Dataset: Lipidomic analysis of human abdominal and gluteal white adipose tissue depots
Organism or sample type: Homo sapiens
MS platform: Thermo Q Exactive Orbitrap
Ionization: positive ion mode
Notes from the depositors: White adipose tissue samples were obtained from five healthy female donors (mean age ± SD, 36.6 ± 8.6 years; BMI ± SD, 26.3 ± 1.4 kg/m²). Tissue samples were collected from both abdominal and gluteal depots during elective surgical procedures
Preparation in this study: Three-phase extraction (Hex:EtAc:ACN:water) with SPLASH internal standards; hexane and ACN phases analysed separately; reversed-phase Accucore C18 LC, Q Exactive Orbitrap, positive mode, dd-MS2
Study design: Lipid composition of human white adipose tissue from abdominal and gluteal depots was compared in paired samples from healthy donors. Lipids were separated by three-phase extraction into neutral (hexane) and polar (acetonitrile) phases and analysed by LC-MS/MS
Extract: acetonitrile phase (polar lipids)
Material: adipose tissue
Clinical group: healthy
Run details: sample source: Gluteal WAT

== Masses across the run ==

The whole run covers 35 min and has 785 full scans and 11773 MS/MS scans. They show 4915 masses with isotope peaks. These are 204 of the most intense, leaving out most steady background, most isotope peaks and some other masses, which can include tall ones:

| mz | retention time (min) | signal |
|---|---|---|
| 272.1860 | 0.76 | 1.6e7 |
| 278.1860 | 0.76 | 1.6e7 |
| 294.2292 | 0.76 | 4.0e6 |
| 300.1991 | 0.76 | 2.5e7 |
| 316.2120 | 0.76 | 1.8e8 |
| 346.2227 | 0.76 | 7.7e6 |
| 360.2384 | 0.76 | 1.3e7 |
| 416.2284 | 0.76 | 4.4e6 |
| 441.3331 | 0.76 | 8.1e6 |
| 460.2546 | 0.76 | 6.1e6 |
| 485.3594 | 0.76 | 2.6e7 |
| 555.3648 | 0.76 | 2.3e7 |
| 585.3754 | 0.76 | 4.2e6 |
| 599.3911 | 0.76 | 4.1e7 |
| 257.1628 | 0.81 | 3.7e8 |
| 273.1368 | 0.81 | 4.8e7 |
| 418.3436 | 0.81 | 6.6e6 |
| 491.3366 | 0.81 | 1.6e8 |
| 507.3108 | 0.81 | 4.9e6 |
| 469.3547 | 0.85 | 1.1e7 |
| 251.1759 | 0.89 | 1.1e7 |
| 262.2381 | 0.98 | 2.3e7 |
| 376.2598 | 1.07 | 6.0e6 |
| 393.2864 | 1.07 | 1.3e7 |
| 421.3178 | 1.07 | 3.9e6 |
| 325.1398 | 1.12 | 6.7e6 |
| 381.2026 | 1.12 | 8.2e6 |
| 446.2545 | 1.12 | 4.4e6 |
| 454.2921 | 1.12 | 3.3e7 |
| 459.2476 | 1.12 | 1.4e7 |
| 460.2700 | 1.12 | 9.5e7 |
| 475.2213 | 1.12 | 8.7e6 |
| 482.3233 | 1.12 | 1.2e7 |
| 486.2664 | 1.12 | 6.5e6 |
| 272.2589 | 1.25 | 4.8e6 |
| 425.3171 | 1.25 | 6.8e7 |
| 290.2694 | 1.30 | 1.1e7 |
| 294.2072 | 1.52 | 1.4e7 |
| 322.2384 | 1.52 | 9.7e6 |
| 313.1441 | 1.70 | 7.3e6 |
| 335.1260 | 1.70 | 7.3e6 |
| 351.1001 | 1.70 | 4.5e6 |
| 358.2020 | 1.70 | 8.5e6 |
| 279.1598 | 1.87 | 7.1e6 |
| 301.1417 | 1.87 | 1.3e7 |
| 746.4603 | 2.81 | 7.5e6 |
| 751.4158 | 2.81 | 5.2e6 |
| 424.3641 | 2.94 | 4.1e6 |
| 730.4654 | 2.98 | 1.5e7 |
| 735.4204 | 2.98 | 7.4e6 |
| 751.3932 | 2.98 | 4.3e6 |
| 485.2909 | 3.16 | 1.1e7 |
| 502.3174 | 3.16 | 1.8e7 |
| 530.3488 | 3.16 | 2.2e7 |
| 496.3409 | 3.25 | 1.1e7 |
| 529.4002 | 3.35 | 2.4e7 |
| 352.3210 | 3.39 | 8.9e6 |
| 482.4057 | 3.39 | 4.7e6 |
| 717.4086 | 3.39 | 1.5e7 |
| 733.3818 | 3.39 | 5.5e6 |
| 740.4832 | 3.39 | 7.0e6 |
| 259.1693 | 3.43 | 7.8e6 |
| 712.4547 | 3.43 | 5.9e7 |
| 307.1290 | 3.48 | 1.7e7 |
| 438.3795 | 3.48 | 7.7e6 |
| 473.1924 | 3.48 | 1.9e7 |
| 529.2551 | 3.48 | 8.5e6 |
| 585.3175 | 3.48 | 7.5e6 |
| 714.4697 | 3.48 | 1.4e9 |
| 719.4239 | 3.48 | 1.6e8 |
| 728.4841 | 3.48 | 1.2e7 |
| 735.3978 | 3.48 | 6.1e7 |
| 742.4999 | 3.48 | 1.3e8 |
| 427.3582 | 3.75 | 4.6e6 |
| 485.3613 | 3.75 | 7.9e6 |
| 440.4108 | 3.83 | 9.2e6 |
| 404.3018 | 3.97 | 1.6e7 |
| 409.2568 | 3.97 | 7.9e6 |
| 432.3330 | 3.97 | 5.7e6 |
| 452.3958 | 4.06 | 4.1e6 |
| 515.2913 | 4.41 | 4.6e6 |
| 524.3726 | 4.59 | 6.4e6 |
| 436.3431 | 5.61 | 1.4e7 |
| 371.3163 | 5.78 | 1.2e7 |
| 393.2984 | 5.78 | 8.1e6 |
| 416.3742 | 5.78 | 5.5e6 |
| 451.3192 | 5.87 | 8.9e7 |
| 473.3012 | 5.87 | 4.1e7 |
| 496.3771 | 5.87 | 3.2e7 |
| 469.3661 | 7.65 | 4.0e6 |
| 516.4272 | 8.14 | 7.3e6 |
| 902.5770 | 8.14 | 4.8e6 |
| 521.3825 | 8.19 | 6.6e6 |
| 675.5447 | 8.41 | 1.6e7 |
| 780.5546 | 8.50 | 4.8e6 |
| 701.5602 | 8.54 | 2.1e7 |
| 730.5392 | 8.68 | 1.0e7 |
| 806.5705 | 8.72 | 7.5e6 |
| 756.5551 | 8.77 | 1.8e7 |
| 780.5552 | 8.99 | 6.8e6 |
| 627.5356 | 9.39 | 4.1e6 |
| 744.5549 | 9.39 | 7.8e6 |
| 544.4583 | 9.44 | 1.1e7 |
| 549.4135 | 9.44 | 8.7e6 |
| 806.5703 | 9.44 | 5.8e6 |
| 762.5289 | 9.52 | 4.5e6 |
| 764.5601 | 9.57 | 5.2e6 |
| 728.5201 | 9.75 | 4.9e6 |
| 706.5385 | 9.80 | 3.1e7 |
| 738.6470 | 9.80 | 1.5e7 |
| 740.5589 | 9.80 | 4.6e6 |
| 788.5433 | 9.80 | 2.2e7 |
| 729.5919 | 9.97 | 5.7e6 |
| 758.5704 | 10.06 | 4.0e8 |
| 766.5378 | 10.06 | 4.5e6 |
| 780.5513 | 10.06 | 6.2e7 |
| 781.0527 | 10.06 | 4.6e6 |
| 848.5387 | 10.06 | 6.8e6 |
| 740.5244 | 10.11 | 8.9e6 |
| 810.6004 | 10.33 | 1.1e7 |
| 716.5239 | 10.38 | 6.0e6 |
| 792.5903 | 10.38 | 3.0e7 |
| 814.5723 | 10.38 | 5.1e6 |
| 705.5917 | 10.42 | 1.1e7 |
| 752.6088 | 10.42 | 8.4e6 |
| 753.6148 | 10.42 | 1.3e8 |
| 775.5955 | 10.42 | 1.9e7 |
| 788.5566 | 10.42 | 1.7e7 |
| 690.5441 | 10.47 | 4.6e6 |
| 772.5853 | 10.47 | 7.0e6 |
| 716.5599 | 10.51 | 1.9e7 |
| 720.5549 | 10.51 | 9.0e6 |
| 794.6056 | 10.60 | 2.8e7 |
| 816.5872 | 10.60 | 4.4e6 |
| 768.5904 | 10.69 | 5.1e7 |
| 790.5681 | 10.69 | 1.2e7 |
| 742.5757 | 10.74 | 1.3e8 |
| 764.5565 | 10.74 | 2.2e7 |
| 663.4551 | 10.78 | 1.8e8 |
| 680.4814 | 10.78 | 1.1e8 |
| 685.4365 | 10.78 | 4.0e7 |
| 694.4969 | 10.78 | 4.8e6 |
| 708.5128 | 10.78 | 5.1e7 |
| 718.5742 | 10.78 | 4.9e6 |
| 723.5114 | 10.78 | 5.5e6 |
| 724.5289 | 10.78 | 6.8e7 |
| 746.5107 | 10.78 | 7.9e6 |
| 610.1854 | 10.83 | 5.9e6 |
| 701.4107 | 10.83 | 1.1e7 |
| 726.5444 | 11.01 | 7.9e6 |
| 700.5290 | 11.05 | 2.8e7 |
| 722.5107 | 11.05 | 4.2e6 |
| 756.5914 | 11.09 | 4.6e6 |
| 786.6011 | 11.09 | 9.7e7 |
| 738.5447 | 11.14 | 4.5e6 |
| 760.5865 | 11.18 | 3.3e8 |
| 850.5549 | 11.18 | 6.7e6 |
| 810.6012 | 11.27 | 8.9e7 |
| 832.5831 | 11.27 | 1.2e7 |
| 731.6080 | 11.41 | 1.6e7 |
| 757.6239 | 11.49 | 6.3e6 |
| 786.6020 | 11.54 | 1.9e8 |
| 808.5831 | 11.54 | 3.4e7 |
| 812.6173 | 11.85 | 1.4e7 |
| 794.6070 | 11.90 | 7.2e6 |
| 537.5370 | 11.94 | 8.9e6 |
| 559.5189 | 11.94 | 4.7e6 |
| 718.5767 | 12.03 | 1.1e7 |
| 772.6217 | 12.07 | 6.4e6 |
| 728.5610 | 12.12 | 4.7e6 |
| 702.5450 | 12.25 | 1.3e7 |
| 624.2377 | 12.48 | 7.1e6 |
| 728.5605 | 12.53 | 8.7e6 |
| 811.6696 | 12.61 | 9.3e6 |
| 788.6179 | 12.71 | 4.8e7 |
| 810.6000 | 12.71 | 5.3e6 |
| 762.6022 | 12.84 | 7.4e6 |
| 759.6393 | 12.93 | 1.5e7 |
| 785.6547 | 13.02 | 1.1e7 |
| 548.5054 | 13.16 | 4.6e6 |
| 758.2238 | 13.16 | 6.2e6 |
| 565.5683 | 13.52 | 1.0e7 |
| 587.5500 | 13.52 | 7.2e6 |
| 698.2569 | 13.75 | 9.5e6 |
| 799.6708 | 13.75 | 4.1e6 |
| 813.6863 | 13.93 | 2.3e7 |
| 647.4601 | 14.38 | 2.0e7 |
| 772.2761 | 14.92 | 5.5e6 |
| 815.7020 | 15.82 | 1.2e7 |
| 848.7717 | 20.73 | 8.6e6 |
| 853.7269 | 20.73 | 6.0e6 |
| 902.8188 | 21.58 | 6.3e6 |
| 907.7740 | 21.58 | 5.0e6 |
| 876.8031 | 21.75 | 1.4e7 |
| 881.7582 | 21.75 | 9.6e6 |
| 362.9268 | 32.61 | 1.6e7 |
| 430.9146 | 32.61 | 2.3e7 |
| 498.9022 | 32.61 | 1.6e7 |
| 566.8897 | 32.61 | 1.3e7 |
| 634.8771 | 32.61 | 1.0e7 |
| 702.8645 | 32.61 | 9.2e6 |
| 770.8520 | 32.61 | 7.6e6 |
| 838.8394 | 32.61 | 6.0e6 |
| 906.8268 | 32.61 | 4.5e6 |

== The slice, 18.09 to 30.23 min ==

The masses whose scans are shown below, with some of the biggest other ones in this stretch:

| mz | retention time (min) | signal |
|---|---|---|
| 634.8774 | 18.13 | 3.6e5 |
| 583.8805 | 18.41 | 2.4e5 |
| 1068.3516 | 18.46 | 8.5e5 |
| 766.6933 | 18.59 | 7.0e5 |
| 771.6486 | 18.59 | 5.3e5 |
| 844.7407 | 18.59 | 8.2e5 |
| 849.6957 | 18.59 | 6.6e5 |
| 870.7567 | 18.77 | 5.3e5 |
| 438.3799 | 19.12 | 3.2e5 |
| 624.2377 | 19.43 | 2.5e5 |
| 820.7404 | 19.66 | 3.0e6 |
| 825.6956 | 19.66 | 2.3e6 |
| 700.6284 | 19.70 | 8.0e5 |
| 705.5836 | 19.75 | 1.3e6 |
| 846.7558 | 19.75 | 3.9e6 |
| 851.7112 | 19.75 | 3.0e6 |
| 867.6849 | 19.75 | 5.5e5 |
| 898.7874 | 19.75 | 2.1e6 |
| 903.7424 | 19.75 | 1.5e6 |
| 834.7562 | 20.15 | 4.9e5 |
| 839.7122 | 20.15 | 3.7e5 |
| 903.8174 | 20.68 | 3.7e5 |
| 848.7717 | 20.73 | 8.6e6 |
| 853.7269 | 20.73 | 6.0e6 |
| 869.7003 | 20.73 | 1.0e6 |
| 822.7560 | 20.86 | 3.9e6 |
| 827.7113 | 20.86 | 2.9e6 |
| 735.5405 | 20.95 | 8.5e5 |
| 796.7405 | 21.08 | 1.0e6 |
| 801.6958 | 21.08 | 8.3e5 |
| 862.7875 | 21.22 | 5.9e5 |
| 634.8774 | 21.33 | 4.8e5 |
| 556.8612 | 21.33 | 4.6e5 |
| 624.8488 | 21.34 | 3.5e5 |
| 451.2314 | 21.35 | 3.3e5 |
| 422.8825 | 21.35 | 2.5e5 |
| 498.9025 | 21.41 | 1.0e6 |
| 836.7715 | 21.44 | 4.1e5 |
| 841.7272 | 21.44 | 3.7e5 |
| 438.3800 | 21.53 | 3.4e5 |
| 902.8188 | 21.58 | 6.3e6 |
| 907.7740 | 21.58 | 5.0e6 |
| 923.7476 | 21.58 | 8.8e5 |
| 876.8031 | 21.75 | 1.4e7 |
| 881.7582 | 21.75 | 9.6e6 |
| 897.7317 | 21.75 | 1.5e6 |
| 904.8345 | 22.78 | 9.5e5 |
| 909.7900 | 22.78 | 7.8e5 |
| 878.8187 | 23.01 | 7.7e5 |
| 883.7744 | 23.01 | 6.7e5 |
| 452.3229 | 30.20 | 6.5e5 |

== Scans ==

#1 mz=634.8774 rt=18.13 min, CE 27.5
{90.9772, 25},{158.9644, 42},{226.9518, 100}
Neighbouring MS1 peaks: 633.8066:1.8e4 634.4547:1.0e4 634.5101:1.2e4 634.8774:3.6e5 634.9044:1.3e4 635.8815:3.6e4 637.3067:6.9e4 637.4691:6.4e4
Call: Likely salt cluster ion. Estimated probability 0.80.

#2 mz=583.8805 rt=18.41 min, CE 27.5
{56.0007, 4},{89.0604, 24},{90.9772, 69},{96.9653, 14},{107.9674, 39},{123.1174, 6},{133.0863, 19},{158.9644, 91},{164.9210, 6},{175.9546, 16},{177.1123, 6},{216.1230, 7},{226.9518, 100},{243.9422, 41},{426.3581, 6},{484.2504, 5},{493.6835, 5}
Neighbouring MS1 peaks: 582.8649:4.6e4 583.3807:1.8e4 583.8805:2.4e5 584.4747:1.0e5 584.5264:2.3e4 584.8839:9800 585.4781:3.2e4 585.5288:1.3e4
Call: Likely inorganic or metal-containing ion. Estimated probability 0.80.

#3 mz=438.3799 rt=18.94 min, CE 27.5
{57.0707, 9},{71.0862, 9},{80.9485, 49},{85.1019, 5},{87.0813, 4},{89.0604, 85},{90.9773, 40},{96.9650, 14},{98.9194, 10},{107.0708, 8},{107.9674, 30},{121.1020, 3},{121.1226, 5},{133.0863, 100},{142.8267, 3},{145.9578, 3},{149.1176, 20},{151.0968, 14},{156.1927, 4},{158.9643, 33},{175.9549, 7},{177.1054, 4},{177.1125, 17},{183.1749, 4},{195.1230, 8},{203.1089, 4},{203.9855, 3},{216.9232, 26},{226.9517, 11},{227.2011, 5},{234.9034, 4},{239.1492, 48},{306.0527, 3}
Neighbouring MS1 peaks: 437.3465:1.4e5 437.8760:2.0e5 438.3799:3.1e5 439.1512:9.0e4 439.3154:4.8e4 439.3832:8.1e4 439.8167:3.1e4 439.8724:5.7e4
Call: Likely formula C23H48O6 ([M+NH4]+, ion C23H52NO6+). Estimated probability 0.90. Likely class: Organooxygen compounds.
Assigned peaks: 239.1492: C10H23O6+ | 227.2011: C14H27O2+ | 195.1230: C8H19O5+ | 151.0968: C6H15O4+ | 149.1176: C7H17O3+ | 107.0708: C4H11O3+ | 87.0813: C5H11O+ | 85.1019: C6H13+ | 71.0862: C5H11+ | 57.0707: C4H9+

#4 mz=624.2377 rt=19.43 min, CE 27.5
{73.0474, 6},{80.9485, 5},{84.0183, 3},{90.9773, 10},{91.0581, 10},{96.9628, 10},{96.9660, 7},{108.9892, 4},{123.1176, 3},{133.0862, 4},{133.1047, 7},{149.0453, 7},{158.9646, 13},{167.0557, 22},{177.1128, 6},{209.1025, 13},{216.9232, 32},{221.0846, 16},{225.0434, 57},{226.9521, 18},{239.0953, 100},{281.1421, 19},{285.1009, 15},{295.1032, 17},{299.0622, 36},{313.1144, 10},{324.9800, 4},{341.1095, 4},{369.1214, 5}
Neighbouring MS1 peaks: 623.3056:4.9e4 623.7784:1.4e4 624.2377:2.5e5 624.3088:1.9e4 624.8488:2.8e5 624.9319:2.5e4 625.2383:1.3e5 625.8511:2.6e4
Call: Likely siloxane background ion. Estimated probability 0.95.

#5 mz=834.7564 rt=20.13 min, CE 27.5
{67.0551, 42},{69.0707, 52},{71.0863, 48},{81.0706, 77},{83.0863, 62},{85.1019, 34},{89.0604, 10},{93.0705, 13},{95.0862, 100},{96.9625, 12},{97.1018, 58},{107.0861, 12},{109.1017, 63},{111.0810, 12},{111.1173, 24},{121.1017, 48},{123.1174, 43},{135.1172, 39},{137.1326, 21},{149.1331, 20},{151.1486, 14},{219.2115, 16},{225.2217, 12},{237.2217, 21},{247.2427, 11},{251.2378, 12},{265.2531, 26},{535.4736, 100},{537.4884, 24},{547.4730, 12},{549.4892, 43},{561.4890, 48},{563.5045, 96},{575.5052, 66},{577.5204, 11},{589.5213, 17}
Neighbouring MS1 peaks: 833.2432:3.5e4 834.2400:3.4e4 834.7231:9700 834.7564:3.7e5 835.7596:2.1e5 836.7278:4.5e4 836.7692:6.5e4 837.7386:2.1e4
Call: [M+NH4]+ of TG 49:2, C52H96O6 (rule-based lipid annotation). Sum composition; the individual chains are not resolved.
Assigned peaks: 589.5213: C38H69O4+ | 577.5204: C37H69O4+ | 575.5052: C37H67O4+ | 563.5045: C36H67O4+ | 561.4890: C36H65O4+ | 549.4892: C35H65O4+ | 547.4730: C35H63O4+ | 537.4884: C34H65O4+ | 535.4736: C34H63O4+ | 265.2531: C18H33O+ | 251.2378: C17H31O+ | 247.2427: C18H31+ | 237.2217: C16H29O+ | 225.2217: C15H29O+ | 219.2115: C16H27+ | 151.1486: C11H19+ | 149.1331: C11H17+ | 137.1326: C10H17+ | 135.1172: C10H15+ | 123.1174: C9H15+ | 121.1017: C9H13+ | 111.1173: C8H15+ | 111.0810: C7H11O+ | 109.1017: C8H13+ | 107.0861: C8H11+ | 97.1018: C7H13+ | 95.0862: C7H11+ | 93.0705: C7H9+ | 85.1019: C6H13+ | 83.0863: C6H11+ | 81.0706: C6H9+ | 71.0863: C5H11+ | 69.0707: C5H9+ | 67.0551: C5H7+

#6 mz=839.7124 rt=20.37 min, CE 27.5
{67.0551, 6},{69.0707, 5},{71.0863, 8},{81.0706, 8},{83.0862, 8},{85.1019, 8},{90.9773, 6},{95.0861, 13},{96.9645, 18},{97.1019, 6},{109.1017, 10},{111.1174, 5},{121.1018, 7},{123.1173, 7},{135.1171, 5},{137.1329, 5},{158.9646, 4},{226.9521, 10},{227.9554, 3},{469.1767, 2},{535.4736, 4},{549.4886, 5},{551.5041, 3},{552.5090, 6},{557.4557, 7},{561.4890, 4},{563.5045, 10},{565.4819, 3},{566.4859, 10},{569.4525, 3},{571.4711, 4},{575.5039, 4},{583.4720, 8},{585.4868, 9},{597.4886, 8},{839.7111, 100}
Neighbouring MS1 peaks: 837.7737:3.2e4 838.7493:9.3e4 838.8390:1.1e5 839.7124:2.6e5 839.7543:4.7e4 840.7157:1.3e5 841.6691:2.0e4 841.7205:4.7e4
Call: This mass peaks at the same time as that of scan 5, and together they fit one molecule, C52H96O6, as [M+NH4]+ there and [M+Na]+ here. The ion is then C52H96NaO6+.
Assigned peaks: 839.7111: C52H96NaO6+ (precursor) | 597.4886: C37H66NaO4+ | 585.4868: C36H66NaO4+ | 583.4720: C36H64NaO4+ | 571.4711: C35H64NaO4+ | 565.4819: C33H66NaO5+ | 557.4557: C34H62NaO4+ | 535.4736: C34H63O4+ | 137.1329: C10H17+ | 135.1171: C10H15+ | 123.1173: C9H15+ | 121.1018: C9H13+ | 111.1174: C8H15+ | 109.1017: C8H13+ | 97.1019: C7H13+ | 95.0861: C7H11+ | 85.1019: C6H13+ | 83.0862: C6H11+ | 81.0706: C6H9+ | 71.0863: C5H11+ | 69.0707: C5H9+ | 67.0551: C5H7+

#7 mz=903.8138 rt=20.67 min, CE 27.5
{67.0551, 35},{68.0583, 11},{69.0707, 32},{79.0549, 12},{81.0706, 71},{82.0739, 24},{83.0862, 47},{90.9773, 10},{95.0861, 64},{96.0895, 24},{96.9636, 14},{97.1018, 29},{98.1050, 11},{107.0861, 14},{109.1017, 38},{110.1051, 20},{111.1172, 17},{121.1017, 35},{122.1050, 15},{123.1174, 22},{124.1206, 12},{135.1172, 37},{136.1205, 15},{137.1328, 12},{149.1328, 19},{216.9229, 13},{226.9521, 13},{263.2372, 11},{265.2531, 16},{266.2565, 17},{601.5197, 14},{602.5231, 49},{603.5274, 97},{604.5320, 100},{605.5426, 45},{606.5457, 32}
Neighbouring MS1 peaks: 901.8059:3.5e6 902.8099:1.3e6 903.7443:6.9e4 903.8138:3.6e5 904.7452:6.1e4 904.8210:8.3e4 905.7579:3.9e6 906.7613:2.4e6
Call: Composition C56H107N2O6+; not identified further. This ion alone may not settle the call. Estimated probability 0.97.
Assigned peaks: 606.5457: C38H72NO4+ | 604.5320: C38H70NO4+ | 601.5197: C39H69O4+ | 265.2531: C18H33O+ | 263.2372: C18H31O+ | 149.1328: C11H17+ | 137.1328: C10H17+ | 135.1172: C10H15+ | 123.1174: C9H15+ | 121.1017: C9H13+ | 111.1172: C8H15+ | 109.1017: C8H13+ | 107.0861: C8H11+ | 97.1018: C7H13+ | 95.0861: C7H11+ | 83.0862: C6H11+ | 81.0706: C6H9+ | 79.0549: C6H7+ | 69.0707: C5H9+ | 67.0551: C5H7+

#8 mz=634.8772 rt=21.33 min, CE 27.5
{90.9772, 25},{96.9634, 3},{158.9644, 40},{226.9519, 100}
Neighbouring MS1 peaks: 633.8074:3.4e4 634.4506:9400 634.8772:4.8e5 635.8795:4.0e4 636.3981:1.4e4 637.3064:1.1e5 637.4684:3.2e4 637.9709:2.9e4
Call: Likely salt cluster ion. Estimated probability 0.80.

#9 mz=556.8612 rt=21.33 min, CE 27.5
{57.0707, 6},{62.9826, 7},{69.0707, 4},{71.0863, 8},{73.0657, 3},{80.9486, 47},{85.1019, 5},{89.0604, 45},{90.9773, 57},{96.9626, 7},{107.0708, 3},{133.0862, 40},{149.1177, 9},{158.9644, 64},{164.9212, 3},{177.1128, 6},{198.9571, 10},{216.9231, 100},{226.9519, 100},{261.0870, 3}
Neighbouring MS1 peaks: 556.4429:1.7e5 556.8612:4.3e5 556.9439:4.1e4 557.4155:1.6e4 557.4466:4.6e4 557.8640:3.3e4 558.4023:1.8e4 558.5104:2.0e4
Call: Likely inorganic or metal-containing ion. Estimated probability 0.80.

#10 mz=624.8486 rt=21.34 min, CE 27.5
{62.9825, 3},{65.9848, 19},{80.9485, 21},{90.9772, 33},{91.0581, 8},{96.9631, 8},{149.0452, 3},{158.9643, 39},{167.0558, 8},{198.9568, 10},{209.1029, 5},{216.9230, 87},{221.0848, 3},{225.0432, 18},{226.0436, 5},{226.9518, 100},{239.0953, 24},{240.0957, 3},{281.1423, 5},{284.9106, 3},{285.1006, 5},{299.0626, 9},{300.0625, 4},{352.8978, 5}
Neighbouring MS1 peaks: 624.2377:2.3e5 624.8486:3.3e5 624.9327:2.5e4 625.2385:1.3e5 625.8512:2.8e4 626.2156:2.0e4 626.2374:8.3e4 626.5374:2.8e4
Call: Likely inorganic or metal-containing ion. Estimated probability 0.80.

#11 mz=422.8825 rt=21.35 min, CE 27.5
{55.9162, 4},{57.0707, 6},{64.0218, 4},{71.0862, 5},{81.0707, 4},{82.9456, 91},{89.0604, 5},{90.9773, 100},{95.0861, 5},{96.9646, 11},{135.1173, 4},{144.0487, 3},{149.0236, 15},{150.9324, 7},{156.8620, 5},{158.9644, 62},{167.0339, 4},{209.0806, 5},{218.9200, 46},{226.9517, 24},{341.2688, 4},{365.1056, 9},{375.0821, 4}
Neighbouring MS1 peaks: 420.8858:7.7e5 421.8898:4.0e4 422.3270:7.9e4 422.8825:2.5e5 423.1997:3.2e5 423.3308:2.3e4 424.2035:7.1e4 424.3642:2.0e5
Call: Likely inorganic or metal-containing ion. Estimated probability 0.80. The spectrum may be mixed.

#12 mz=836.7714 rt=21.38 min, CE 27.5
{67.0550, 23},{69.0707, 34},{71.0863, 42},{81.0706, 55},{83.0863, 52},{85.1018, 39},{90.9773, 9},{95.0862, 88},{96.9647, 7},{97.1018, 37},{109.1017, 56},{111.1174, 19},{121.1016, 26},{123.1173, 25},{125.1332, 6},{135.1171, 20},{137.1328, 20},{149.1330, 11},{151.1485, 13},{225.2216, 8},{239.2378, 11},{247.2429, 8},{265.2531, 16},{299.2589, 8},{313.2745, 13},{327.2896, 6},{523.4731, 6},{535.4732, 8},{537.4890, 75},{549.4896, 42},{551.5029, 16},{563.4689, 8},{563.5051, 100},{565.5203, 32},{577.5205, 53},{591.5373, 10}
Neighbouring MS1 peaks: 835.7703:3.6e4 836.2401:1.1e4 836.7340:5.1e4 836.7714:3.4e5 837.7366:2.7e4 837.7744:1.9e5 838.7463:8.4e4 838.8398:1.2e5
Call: Lipid: TG 49:1 (C52H98O6, [M+NH4]+).
Assigned peaks: 591.5373: C38H71O4+ | 577.5205: C37H69O4+ | 565.5203: C36H69O4+ | 563.5051: C36H67O4+ | 549.4896: C35H65O4+ | 537.4890: C34H65O4+ | 535.4732: C34H63O4+ | 523.4731: C33H63O4+ | 327.2896: C20H39O3+ | 313.2745: C19H37O3+ | 299.2589: C18H35O3+ | 265.2531: C18H33O+ | 247.2429: C18H31+ | 239.2378: C16H31O+ | 225.2216: C15H29O+ | 151.1485: C11H19+ | 149.1330: C11H17+ | 137.1328: C10H17+ | 135.1171: C10H15+ | 125.1332: C9H17+ | 123.1173: C9H15+ | 121.1016: C9H13+ | 111.1174: C8H15+ | 109.1017: C8H13+ | 97.1018: C7H13+ | 95.0862: C7H11+ | 85.1018: C6H13+ | 83.0863: C6H11+ | 81.0706: C6H9+ | 71.0863: C5H11+ | 69.0707: C5H9+ | 67.0550: C5H7+

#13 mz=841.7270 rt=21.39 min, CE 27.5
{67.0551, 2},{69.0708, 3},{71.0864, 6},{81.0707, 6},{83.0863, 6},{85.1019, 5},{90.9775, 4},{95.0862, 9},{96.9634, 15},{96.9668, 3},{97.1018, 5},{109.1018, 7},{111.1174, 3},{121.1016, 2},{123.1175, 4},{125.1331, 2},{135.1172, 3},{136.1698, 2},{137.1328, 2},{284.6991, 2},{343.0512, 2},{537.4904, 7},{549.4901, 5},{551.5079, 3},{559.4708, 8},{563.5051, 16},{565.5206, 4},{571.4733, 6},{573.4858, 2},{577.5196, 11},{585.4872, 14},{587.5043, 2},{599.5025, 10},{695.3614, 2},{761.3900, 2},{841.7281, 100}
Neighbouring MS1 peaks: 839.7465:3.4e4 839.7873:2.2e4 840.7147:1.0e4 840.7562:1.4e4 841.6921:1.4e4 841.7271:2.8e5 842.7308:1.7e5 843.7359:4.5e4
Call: Comes out with scan 12, and the two masses fit one molecule, C52H98O6, as [M+NH4]+ there and [M+Na]+ here. The ion is then C52H98NaO6+.
Assigned peaks: 841.7281: C52H98NaO6+ (precursor) | 599.5025: C37H68NaO4+ | 585.4872: C36H66NaO4+ | 573.4858: C35H66NaO4+ | 571.4733: C35H64NaO4+ | 565.5206: C36H69O4+ | 563.5051: C36H67O4+ | 559.4708: C34H64NaO4+ | 549.4901: C35H65O4+ | 537.4904: C34H65O4+ | 137.1328: C10H17+ | 135.1172: C10H15+ | 125.1331: C9H17+ | 123.1175: C9H15+ | 121.1016: C9H13+ | 111.1174: C8H15+ | 109.1018: C8H13+ | 97.1018: C7H13+ | 95.0862: C7H11+ | 85.1019: C6H13+ | 83.0863: C6H11+ | 81.0707: C6H9+ | 71.0864: C5H11+ | 69.0708: C5H9+ | 67.0551: C5H7+

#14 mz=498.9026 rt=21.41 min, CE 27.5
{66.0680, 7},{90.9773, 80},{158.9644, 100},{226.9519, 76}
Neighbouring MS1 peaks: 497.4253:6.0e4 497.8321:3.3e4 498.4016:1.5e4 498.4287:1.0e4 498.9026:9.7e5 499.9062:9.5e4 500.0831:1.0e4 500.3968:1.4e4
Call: Likely salt cluster ion. Estimated probability 0.96.

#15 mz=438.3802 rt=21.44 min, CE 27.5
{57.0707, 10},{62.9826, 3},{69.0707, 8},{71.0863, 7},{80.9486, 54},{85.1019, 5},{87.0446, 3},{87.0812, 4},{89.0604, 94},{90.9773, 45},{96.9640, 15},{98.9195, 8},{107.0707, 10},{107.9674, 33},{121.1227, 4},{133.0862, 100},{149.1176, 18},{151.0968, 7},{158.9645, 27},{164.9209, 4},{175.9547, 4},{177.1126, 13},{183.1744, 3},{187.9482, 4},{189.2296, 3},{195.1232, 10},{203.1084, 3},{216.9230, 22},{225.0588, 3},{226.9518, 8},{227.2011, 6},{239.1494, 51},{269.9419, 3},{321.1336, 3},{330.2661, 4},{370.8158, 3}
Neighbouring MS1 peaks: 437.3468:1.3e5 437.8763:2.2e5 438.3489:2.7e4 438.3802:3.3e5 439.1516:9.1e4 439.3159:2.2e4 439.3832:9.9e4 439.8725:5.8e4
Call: Likely formula C23H48O6 ([M+NH4]+, ion C23H52NO6+). Estimated probability 0.90. Likely class: Organooxygen compounds.
Assigned peaks: 239.1494: C10H23O6+ | 227.2011: C14H27O2+ | 195.1232: C8H19O5+ | 151.0968: C6H15O4+ | 149.1176: C7H17O3+ | 107.0707: C4H11O3+ | 85.1019: C6H13+ | 71.0863: C5H11+ | 69.0707: C5H9+ | 57.0707: C4H9+

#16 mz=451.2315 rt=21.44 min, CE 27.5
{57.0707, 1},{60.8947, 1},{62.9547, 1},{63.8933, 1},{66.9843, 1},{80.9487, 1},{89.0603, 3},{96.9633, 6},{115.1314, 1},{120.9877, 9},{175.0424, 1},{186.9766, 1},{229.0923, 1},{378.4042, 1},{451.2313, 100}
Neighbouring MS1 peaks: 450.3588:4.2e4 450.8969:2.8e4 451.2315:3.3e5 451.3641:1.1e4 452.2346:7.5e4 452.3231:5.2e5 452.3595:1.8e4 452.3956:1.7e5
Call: Composition C22H36NaO8+; not identified further. This ion alone may not settle the call.

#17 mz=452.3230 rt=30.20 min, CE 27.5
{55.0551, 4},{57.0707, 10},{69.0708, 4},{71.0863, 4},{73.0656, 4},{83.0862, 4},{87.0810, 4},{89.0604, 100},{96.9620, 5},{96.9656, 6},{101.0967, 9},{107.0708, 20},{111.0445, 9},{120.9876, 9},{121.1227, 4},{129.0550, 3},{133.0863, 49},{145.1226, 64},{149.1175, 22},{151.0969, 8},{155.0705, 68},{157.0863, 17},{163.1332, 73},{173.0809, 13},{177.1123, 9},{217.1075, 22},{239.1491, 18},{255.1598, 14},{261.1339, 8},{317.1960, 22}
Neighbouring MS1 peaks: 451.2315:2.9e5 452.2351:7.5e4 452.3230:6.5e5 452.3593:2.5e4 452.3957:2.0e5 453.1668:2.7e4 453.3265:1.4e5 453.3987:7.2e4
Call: Composition C22H46NO8+; not identified further. Estimated probability 0.99.
Assigned peaks: 239.1491: C10H23O6+ | 217.1075: C10H17O5+ | 177.1123: C8H17O4+ | 173.0809: C8H13O4+ | 163.1332: C8H19O3+ | 157.0863: C8H13O3+ | 155.0705: C8H11O3+ | 151.0969: C6H15O4+ | 149.1175: C7H17O3+ | 145.1226: C8H17O2+ | 133.0863: C6H13O3+ | 111.0445: C6H7O2+ | 107.0708: C4H11O3+ | 101.0967: C6H13O+ | 89.0604: C4H9O2+ | 83.0862: C6H11+ | 71.0863: C5H11+ | 57.0707: C4H9+ | 55.0551: C4H7+

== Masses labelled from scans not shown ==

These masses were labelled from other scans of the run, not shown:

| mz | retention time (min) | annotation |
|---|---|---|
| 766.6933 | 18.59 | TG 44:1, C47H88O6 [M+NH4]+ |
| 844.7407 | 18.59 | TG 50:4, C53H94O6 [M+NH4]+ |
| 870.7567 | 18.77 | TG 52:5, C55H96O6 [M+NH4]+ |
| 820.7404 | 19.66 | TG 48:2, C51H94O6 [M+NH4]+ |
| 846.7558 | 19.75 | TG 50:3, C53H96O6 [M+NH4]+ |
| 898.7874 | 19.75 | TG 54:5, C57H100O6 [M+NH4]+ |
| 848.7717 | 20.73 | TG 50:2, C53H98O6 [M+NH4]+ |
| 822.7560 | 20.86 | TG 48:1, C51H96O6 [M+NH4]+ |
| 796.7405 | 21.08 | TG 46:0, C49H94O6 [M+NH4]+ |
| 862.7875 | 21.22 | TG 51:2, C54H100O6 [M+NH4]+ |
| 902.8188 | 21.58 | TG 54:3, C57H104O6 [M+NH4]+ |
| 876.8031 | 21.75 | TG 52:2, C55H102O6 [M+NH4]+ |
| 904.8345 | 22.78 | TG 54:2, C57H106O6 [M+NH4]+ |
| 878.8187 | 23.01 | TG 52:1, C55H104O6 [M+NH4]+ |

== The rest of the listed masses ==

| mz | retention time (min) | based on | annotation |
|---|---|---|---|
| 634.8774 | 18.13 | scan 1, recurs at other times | probably a salt cluster ion (perhaps background, or a peak's tail) |
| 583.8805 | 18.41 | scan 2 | probably an inorganic or metal-containing ion |
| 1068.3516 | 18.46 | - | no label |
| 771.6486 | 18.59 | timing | probably [M+Na]+ of the molecule that gives 766.6933 (TG 44:1) |
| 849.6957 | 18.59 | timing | probably [M+Na]+ of the molecule that gives 844.7407 (TG 50:4) |
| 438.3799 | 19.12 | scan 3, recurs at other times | probably C23H48O6 [M+NH4]+ (perhaps background, or a peak's tail) |
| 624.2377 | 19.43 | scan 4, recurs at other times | probably a siloxane background ion (perhaps background, or a peak's tail) |
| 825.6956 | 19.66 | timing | probably [M+Na]+ of the molecule that gives 820.7404 (TG 48:2) |
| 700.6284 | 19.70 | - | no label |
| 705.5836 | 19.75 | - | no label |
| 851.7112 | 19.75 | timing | probably [M+Na]+ of the molecule that gives 846.7558 (TG 50:3) |
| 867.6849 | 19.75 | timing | probably [M+K]+ of the molecule that gives 846.7558 (TG 50:3) |
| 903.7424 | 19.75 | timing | probably [M+Na]+ of the molecule that gives 898.7874 (TG 54:5) |
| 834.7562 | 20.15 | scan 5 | TG 49:2, C52H96O6 [M+NH4]+ |
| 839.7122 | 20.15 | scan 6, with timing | probably [M+Na]+ of the molecule that gives 834.7562 (TG 49:2) |
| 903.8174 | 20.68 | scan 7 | probably C56H107N2O6+ |
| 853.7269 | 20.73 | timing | probably [M+Na]+ of the molecule that gives 848.7717 (TG 50:2) |
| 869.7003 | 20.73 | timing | probably [M+K]+ of the molecule that gives 848.7717 (TG 50:2) |
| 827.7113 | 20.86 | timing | probably [M+Na]+ of the molecule that gives 822.7560 (TG 48:1) |
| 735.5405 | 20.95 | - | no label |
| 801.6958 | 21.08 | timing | probably [M+Na]+ of the molecule that gives 796.7405 (TG 46:0) |
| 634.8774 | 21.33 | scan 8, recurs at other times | probably a salt cluster ion (perhaps background, or a peak's tail) |
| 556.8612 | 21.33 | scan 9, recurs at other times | probably an inorganic or metal-containing ion (perhaps background, or a peak's tail) |
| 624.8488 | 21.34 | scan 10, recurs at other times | probably an inorganic or metal-containing ion (perhaps background, or a peak's tail) |
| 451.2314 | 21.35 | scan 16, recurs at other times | probably C22H36NaO8+ (perhaps background, or a peak's tail) |
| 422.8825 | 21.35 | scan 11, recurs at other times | probably an inorganic or metal-containing ion (perhaps background, or a peak's tail) |
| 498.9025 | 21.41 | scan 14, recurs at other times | probably a salt cluster ion (perhaps background, or a peak's tail) |
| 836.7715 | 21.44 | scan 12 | TG 49:1, C52H98O6 [M+NH4]+ |
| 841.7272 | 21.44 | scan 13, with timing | probably [M+Na]+ of the molecule that gives 836.7715 (TG 49:1) |
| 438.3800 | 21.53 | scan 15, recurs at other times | probably C23H48O6 [M+NH4]+ (perhaps background, or a peak's tail) |
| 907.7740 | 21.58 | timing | probably [M+Na]+ of the molecule that gives 902.8188 (TG 54:3) |
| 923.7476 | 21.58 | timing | probably [M+K]+ of the molecule that gives 902.8188 (TG 54:3) |
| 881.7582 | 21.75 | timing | probably [M+Na]+ of the molecule that gives 876.8031 (TG 52:2) |
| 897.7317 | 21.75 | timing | probably [M+K]+ of the molecule that gives 876.8031 (TG 52:2) |
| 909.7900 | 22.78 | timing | probably [M+Na]+ of the molecule that gives 904.8345 (TG 54:2) |
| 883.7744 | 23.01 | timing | probably [M+Na]+ of the molecule that gives 878.8187 (TG 52:1) |
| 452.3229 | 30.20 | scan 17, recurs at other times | C22H46NO8+ (perhaps background, or a peak's tail) |

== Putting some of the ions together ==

- At 18.59 min, 2 masses probably come from one molecule, TG 50:4 (C53H94O6): 844.7407 [M+NH4]+ and 849.6957 [M+Na]+.
- At 18.59 min, 2 masses probably come from one molecule, TG 44:1 (C47H88O6): 766.6933 [M+NH4]+ and 771.6486 [M+Na]+.
- At 19.66 min, 2 masses probably come from one molecule, TG 48:2 (C51H94O6): 820.7404 [M+NH4]+ and 825.6956 [M+Na]+.
- At 19.75 min, 3 masses probably come from one molecule, TG 50:3 (C53H96O6): 846.7558 [M+NH4]+, 851.7112 [M+Na]+ and 867.6849 [M+K]+.
- At 19.75 min, 2 masses probably come from one molecule, TG 54:5 (C57H100O6): 898.7874 [M+NH4]+ and 903.7424 [M+Na]+.
- At 20.15 min, 2 masses probably come from one molecule, TG 49:2 (C52H96O6): 834.7562 [M+NH4]+ and 839.7122 [M+Na]+.
- At 20.73 min, 3 masses probably come from one molecule, TG 50:2 (C53H98O6): 848.7717 [M+NH4]+, 853.7269 [M+Na]+ and 869.7003 [M+K]+.
- At 20.86 min, 2 masses probably come from one molecule, TG 48:1 (C51H96O6): 822.7560 [M+NH4]+ and 827.7113 [M+Na]+.
- At 21.08 min, 2 masses probably come from one molecule, TG 46:0 (C49H94O6): 796.7405 [M+NH4]+ and 801.6958 [M+Na]+.
- At 21.44 min, 2 masses probably come from one molecule, TG 49:1 (C52H98O6): 836.7715 [M+NH4]+ and 841.7272 [M+Na]+.
- At 21.58 min, 3 masses probably come from one molecule, TG 54:3 (C57H104O6): 902.8188 [M+NH4]+, 907.7740 [M+Na]+ and 923.7476 [M+K]+.
- At 21.75 min, 3 masses probably come from one molecule, TG 52:2 (C55H102O6): 876.8031 [M+NH4]+, 881.7582 [M+Na]+ and 897.7317 [M+K]+.
- At 22.78 min, 2 masses probably come from one molecule, TG 54:2 (C57H106O6): 904.8345 [M+NH4]+ and 909.7900 [M+Na]+.
- At 23.01 min, 2 masses probably come from one molecule, TG 52:1 (C55H104O6): 878.8187 [M+NH4]+ and 883.7744 [M+Na]+.